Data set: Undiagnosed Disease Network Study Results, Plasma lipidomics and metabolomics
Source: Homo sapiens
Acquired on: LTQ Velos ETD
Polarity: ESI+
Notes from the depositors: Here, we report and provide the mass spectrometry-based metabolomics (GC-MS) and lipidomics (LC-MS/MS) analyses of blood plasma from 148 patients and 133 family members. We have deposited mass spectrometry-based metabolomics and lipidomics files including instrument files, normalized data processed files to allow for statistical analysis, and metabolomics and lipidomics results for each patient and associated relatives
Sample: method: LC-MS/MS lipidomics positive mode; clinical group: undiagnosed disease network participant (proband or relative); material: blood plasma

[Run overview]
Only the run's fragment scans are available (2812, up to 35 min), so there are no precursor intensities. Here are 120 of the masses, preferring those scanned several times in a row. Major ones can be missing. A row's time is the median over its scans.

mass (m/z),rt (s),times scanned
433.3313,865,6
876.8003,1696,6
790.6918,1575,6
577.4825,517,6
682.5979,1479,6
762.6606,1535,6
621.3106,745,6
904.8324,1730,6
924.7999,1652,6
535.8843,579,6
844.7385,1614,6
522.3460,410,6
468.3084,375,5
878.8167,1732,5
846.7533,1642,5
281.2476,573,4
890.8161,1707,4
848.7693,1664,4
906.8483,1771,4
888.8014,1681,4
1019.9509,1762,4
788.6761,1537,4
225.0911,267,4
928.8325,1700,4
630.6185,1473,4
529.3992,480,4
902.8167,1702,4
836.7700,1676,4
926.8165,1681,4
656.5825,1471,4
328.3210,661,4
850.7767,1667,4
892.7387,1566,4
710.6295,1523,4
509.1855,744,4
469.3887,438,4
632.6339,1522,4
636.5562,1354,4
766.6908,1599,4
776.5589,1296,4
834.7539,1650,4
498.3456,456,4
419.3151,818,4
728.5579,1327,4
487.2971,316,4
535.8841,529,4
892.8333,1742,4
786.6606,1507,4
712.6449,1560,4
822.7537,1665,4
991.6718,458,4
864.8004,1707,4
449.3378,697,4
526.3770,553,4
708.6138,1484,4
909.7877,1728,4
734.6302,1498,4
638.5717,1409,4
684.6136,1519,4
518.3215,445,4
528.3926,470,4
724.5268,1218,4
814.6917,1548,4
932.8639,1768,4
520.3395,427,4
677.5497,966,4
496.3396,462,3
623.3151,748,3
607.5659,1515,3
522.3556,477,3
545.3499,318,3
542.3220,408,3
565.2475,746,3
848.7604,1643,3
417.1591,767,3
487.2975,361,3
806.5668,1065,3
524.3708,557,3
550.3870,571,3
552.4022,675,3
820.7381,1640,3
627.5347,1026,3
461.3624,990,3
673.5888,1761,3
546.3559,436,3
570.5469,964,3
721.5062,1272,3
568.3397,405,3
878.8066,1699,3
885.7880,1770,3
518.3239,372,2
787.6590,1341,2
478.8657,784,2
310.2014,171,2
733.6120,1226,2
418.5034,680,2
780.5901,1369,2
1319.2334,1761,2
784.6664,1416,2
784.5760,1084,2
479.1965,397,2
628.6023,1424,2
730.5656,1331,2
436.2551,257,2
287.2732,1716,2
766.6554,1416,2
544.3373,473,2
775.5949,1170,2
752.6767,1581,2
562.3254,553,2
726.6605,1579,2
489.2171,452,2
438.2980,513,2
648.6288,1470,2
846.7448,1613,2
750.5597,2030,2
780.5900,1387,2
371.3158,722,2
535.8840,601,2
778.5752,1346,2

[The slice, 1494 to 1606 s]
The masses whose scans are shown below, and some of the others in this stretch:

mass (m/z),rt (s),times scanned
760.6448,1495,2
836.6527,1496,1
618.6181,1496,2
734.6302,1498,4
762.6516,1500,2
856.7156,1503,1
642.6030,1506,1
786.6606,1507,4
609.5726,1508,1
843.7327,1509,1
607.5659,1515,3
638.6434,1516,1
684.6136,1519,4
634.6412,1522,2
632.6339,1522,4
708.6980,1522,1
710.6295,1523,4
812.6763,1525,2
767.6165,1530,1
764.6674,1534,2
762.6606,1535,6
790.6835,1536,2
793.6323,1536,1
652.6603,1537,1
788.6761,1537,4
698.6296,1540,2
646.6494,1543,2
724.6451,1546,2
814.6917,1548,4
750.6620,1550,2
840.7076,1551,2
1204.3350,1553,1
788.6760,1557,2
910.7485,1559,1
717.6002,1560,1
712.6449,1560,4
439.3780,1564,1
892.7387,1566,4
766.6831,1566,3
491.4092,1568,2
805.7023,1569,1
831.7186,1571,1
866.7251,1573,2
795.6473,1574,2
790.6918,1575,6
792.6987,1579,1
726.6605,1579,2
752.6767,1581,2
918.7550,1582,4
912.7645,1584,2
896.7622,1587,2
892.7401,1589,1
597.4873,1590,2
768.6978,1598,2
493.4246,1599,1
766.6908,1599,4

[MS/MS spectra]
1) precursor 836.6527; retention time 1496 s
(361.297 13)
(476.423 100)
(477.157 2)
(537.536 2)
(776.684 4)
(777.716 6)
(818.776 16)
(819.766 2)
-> Composition C49H91NO7P+; not identified further. Class: Glycerophospholipids. This scan alone may not settle the call.
Peak assignments: 476.423 C27H59NO3P+

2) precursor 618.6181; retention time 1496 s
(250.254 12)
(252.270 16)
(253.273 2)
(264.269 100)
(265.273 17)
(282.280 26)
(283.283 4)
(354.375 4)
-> Composition C41H80NO2+; not identified further. Class: Sphingolipids.
Peak assignments: 250.254 C17H32N+; 252.270 C17H34N+; 264.269 C18H34N+; 282.280 C18H36NO+

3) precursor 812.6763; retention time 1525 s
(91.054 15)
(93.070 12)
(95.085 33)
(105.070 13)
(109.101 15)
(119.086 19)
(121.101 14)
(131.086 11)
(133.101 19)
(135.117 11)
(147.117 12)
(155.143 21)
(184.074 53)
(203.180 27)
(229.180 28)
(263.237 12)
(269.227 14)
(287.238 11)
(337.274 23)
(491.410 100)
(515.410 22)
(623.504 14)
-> Level 3: TG 48:6 | C51H86O6 | [M+NH4]+. Sum composition; the individual chains are not resolved.
Peak assignments: 91.054 C7H7+; 93.070 C7H9+; 95.085 C7H11+; 105.070 C8H9+; 109.101 C8H13+; 119.086 C9H11+; 121.101 C9H13+; 131.086 C10H11+; 133.101 C10H13+; 135.117 C10H15+; 147.117 C11H15+; 155.143 C10H19O+; 203.180 C15H23+; 229.180 C13H25O3+; 263.237 C18H31O+; 269.227 C20H29+; 287.238 C20H31O+; 337.274 C21H37O3+; 491.410 C31H55O4+; 515.410 C33H55O4+; 623.504 C41H67O4+

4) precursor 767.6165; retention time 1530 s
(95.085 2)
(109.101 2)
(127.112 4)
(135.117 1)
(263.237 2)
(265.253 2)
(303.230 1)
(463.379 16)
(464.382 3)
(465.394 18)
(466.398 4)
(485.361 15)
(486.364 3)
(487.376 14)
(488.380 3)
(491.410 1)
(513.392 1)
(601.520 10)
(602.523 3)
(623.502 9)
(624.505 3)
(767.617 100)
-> Best ion formula, uncertain: C47H84NaO6+.
Peak assignments: 95.085 C7H11+; 109.101 C8H13+; 127.112 C8H15O+; 135.117 C10H15+; 263.237 C18H31O+; 265.253 C18H33O+; 303.230 C18H32NaO2+; 463.379 C29H51O4+; 465.394 C29H53O4+; 491.410 C31H55O4+; 623.502 C39H68NaO4+; 767.617 C47H84NaO6+ (precursor)

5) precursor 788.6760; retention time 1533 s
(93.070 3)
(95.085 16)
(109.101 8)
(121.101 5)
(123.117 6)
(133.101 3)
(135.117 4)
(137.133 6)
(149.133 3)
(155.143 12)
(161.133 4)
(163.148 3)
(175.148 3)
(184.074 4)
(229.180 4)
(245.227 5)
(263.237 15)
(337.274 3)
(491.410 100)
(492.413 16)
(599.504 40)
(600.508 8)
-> [M+NH4]+ of TG 46:4, C49H86O6 (rule-based lipid annotation).
Peak assignments: 95.085 C7H11+; 109.101 C8H13+; 121.101 C9H13+; 123.117 C9H15+; 137.133 C10H17+; 155.143 C10H19O+; 245.227 C18H29+; 263.237 C18H31O+; 491.410 C31H55O4+; 599.504 C39H67O4+

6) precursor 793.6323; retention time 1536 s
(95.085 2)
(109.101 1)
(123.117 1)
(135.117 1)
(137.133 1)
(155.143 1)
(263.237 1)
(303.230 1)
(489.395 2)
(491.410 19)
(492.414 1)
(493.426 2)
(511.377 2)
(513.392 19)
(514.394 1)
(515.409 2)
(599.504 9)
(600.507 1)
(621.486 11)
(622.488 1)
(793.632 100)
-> Comes out with scan 5, and together they fit one molecule, C49H86O6, as [M+NH4]+ there and [M+Na]+ here. The ion is then C49H86NaO6+.
Peak assignments: 95.085 C7H11+; 123.117 C9H15+; 155.143 C10H19O+; 263.237 C18H31O+; 303.230 C18H32NaO2+; 489.395 C31H53O4+; 491.410 C31H55O4+; 493.426 C31H57O4+; 621.486 C39H66NaO4+; 793.632 C49H86NaO6+ (precursor)

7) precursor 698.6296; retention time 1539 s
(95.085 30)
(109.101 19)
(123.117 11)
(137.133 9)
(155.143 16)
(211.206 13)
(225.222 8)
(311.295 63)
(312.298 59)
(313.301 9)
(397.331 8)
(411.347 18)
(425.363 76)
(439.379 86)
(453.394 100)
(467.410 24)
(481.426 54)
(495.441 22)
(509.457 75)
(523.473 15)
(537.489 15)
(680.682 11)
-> [M+NH4]+ of TG 39:0, C42H80O6 (rule-based lipid annotation). Sum composition; the individual chains are not resolved.
Peak assignments: 95.085 C7H11+; 109.101 C8H13+; 123.117 C9H15+; 137.133 C10H17+; 155.143 C10H19O+; 211.206 C14H27O+; 225.222 C15H29O+; 311.295 C20H39O2+; 397.331 C24H45O4+; 411.347 C25H47O4+; 425.363 C26H49O4+; 439.379 C27H51O4+; 453.394 C28H53O4+; 467.410 C29H55O4+; 481.426 C30H57O4+; 495.441 C31H59O4+; 509.457 C32H61O4+; 523.473 C33H63O4+; 537.489 C34H65O4+

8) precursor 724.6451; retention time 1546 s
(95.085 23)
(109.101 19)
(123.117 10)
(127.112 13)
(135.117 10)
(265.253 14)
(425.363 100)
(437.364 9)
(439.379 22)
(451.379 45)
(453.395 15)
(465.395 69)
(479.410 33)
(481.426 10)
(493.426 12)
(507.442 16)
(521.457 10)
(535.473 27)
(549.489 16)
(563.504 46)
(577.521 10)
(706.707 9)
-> Level 3: TG 41:1 | C44H82O6 | [M+NH4]+.
Peak assignments: 95.085 C7H11+; 109.101 C8H13+; 123.117 C9H15+; 127.112 C8H15O+; 135.117 C10H15+; 265.253 C18H33O+; 425.363 C26H49O4+; 437.364 C27H49O4+; 439.379 C27H51O4+; 451.379 C28H51O4+; 453.395 C28H53O4+; 465.395 C29H53O4+; 479.410 C30H55O4+; 481.426 C30H57O4+; 493.426 C31H57O4+; 507.442 C32H59O4+; 521.457 C33H61O4+; 535.473 C34H63O4+; 549.489 C35H65O4+; 563.504 C36H67O4+; 577.521 C37H69O4+

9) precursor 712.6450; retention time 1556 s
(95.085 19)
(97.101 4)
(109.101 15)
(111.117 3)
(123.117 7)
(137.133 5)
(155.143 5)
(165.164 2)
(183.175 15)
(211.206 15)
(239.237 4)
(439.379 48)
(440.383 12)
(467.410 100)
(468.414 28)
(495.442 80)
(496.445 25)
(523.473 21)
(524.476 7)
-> Level 3: TG 40:0 | C43H82O6 | [M+NH4]+.
Peak assignments: 95.085 C7H11+; 97.101 C7H13+; 109.101 C8H13+; 123.117 C9H15+; 137.133 C10H17+; 155.143 C10H19O+; 183.175 C12H23O+; 211.206 C14H27O+; 239.237 C16H31O+; 439.379 C27H51O4+; 467.410 C29H55O4+; 495.442 C31H59O4+; 523.473 C33H63O4+

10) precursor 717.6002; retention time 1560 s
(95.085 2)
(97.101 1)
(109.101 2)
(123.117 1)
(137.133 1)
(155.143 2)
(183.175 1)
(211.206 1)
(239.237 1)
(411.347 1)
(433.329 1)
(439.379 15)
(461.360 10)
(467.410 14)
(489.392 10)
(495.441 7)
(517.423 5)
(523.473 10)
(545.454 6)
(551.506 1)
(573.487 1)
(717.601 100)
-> Elutes with scan 9, and the two masses fit one molecule, C43H82O6, as [M+NH4]+ there and [M+Na]+ here. The ion is then C43H82NaO6+.
Peak assignments: 95.085 C7H11+; 97.101 C7H13+; 109.101 C8H13+; 123.117 C9H15+; 155.143 C10H19O+; 183.175 C12H23O+; 211.206 C14H27O+; 239.237 C16H31O+; 411.347 C25H47O4+; 433.329 C25H46NaO4+; 439.379 C27H51O4+; 461.360 C27H50NaO4+; 467.410 C29H55O4+; 489.392 C29H54NaO4+; 495.441 C31H59O4+; 517.423 C31H58NaO4+; 523.473 C33H63O4+; 545.454 C33H62NaO4+; 551.506 C35H67O4+; 573.487 C35H66NaO4+; 717.601 C43H82NaO6+ (precursor)

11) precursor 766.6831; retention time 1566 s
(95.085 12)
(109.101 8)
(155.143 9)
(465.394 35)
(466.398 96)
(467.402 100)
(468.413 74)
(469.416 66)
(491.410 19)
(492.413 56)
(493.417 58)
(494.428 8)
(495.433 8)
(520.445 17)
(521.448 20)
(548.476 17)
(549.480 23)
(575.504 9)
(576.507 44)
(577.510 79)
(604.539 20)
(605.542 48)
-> Best ion formula, uncertain: C47H90NO6+. What was isolated is the M+2 isotope of that ion.

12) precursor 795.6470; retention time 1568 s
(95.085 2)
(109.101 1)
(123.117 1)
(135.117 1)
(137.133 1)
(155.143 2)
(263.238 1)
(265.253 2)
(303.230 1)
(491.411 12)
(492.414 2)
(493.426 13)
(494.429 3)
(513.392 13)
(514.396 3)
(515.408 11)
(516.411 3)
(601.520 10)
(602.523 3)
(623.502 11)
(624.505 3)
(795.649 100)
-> C49H88NaO6+; most likely C49H88O6 as [M+Na]+. No structure assigned. Class: Glycerolipids.
Peak assignments: 95.085 C7H11+; 109.101 C8H13+; 123.117 C9H15+; 135.117 C10H15+; 137.133 C10H17+; 155.143 C10H19O+; 263.238 C18H31O+; 265.253 C18H33O+; 303.230 C18H32NaO2+; 491.411 C31H55O4+; 493.426 C31H57O4+; 623.502 C39H68NaO4+; 795.649 C49H88NaO6+ (precursor)

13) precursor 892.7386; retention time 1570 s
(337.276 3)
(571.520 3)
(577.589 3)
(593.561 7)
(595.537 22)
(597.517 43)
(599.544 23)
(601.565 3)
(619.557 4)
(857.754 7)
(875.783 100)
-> Best ion formula, uncertain: C57H98NO6+. Some main peaks are unassigned, so the spectrum may be mixed.

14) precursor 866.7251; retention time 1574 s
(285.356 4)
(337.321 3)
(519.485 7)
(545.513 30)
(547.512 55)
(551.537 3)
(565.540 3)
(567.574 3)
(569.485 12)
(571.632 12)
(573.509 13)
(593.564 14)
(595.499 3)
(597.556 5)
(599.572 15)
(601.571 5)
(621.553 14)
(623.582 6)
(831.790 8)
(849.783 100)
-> Best ion formula, uncertain: C55H96NO6+. This scan alone may not settle the call.

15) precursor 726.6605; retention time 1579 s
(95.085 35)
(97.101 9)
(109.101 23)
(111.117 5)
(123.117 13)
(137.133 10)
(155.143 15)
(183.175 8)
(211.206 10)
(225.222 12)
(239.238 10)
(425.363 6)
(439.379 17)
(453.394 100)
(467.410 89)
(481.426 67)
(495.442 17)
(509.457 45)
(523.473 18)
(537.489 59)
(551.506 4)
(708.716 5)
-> Level 3: TG 41:0 | C44H84O6 | [M+NH4]+. Sum composition; the individual chains are not resolved.
Peak assignments: 95.085 C7H11+; 97.101 C7H13+; 109.101 C8H13+; 111.117 C8H15+; 123.117 C9H15+; 137.133 C10H17+; 155.143 C10H19O+; 183.175 C12H23O+; 211.206 C14H27O+; 225.222 C15H29O+; 239.238 C16H31O+; 425.363 C26H49O4+; 439.379 C27H51O4+; 453.394 C28H53O4+; 467.410 C29H55O4+; 481.426 C30H57O4+; 495.442 C31H59O4+; 509.457 C32H61O4+; 523.473 C33H63O4+; 537.489 C34H65O4+; 551.506 C35H67O4+

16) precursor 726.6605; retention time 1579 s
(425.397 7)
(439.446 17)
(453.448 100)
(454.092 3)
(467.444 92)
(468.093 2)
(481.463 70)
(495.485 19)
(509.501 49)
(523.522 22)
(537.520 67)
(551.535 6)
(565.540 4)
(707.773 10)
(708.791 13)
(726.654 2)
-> Composition C44H88NO6+; not identified further. This scan alone may not settle the call.

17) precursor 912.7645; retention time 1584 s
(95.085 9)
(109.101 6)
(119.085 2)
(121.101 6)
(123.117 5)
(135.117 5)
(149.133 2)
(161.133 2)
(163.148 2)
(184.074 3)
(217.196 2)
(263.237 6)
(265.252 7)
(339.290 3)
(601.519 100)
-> Best ion formula, uncertain: C57H102NO7+.
Peak assignments: 95.085 C7H11+; 109.101 C8H13+; 121.101 C9H13+; 123.117 C9H15+; 135.117 C10H15+; 263.237 C18H31O+; 265.252 C18H33O+; 601.519 C39H69O4+

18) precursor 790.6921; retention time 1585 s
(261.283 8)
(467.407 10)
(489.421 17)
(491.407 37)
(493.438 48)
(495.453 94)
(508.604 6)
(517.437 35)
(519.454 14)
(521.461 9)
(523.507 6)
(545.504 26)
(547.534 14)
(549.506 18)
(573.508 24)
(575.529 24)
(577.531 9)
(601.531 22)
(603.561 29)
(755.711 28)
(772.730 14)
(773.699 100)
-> This mass peaks at the same time as that of scan 12, and together they fit one molecule, C49H88O6, as [M+Na]+ there and [M+NH4]+ here. That would make the ion C49H92NO6+.

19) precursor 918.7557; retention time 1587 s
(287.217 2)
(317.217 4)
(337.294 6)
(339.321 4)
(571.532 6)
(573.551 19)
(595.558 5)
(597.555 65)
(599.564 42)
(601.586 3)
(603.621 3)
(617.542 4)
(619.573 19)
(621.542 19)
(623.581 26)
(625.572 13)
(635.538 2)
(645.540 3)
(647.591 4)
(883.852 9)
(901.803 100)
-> Best ion formula, uncertain: C59H100NO6+.

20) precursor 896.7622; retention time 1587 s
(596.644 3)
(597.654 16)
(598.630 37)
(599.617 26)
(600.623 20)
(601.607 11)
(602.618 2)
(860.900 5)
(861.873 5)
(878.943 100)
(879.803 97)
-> Best ion formula, uncertain: C57H100NO6+. What was isolated is the M+2 isotope of that ion.

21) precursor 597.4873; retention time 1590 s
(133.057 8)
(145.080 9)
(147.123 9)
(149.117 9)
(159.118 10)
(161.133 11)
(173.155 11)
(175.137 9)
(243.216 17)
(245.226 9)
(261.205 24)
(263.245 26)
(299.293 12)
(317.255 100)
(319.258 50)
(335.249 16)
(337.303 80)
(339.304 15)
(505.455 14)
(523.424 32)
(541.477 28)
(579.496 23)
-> Best ion formula, uncertain: C39H65O4+.

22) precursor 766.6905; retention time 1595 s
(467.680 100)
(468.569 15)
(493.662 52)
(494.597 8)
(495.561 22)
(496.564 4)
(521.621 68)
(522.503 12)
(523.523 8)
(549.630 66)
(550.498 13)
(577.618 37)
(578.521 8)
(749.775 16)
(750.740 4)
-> Best ion formula, uncertain: C47H92NO6+. This scan alone may not settle the call.

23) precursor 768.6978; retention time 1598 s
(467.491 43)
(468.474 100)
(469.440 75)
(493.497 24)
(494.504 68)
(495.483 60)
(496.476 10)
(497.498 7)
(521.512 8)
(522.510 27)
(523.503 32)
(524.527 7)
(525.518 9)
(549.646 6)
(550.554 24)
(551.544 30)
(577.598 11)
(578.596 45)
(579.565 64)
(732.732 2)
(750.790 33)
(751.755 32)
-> Best ion formula, uncertain: C47H92NO6+. What was isolated is the M+2 isotope of that ion.

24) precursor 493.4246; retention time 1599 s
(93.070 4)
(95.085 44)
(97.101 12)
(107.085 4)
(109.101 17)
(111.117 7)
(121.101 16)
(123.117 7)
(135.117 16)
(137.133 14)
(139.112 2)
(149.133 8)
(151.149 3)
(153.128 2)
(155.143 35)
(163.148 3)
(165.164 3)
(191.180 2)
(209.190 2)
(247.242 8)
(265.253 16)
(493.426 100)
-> Composition C31H57O4+; not identified further. Class: Glycerolipids.
Peak assignments: 93.070 C7H9+; 95.085 C7H11+; 97.101 C7H13+; 107.085 C8H11+; 109.101 C8H13+; 111.117 C8H15+; 121.101 C9H13+; 123.117 C9H15+; 135.117 C10H15+; 137.133 C10H17+; 149.133 C11H17+; 151.149 C11H19+; 153.128 C10H17O+; 155.143 C10H19O+; 163.148 C12H19+; 165.164 C12H21+; 247.242 C18H31+; 265.253 C18H33O+; 493.426 C31H57O4+ (precursor)

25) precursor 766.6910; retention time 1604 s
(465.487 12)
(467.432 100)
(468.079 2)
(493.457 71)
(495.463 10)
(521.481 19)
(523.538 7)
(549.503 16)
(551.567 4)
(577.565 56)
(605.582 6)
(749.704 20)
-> Best ion formula, uncertain: C47H92NO6+. This scan alone may not settle the call.

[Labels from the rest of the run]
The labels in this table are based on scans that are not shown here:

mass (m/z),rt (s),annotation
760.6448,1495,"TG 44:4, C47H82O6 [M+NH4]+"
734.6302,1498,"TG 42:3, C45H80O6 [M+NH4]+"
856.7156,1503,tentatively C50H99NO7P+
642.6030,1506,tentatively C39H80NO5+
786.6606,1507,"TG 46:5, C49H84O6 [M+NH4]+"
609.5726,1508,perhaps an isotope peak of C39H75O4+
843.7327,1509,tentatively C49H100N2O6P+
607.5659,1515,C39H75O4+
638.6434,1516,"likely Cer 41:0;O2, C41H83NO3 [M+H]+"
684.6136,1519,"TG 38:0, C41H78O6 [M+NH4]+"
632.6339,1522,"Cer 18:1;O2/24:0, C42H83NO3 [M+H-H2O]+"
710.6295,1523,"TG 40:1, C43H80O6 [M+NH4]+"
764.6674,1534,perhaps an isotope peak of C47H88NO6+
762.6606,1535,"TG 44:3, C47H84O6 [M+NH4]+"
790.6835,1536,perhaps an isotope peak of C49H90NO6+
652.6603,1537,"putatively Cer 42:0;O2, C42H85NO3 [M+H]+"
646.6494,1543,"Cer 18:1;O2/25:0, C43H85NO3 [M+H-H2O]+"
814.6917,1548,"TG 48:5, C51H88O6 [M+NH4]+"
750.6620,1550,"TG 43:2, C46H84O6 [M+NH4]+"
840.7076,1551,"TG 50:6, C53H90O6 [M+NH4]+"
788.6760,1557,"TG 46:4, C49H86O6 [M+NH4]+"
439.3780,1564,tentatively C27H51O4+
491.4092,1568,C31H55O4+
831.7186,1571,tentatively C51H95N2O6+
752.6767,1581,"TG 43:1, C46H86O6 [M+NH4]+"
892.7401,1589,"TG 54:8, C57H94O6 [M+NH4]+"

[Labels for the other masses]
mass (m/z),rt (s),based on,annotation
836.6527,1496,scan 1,probably C49H91NO7P+
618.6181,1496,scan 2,C41H80NO2+
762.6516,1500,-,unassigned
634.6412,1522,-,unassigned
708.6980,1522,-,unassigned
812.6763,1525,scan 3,"TG 48:6, C51H86O6 [M+NH4]+"
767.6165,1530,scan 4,tentatively C47H84NaO6+
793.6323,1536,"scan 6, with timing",probably [M+Na]+ of the molecule that gives 788.6761 (TG 46:4)
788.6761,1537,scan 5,"TG 46:4, C49H86O6 [M+NH4]+"
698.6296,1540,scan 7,"TG 39:0, C42H80O6 [M+NH4]+"
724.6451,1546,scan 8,"TG 41:1, C44H82O6 [M+NH4]+"
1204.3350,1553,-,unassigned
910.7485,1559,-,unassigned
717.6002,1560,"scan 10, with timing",probably [M+Na]+ of the molecule that gives 712.6449 (TG 40:0)
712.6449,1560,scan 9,"TG 40:0, C43H82O6 [M+NH4]+"
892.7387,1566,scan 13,tentatively C57H98NO6+ (the spectrum may be mixed)
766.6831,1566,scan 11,perhaps an isotope peak of C47H90NO6+
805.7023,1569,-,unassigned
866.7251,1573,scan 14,tentatively C55H96NO6+
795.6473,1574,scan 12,probably C49H88O6 [M+Na]+
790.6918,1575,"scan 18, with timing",probably [M+NH4]+ of the molecule that gives 795.6473 (C49H88O6)
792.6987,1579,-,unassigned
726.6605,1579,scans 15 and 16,"TG 41:0, C44H84O6 [M+NH4]+"
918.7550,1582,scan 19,tentatively C59H100NO6+
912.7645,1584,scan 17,tentatively C57H102NO7+
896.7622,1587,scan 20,perhaps an isotope peak of C57H100NO6+
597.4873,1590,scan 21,tentatively C39H65O4+
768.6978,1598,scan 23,perhaps an isotope peak of C47H92NO6+
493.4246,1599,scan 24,C31H57O4+
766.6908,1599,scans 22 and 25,tentatively C47H92NO6+

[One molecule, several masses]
- At 1537 s, 2 masses probably come from one molecule, TG 46:4 (C49H86O6): 788.6761 [M+NH4]+ and 793.6323 [M+Na]+.
- At 1560 s, 2 masses probably come from one molecule, TG 40:0 (C43H82O6): 712.6449 [M+NH4]+ and 717.6002 [M+Na]+.
- At 1574 s, 2 masses probably come from one molecule, C49H88O6: 795.6473 [M+Na]+ and 790.6918 [M+NH4]+.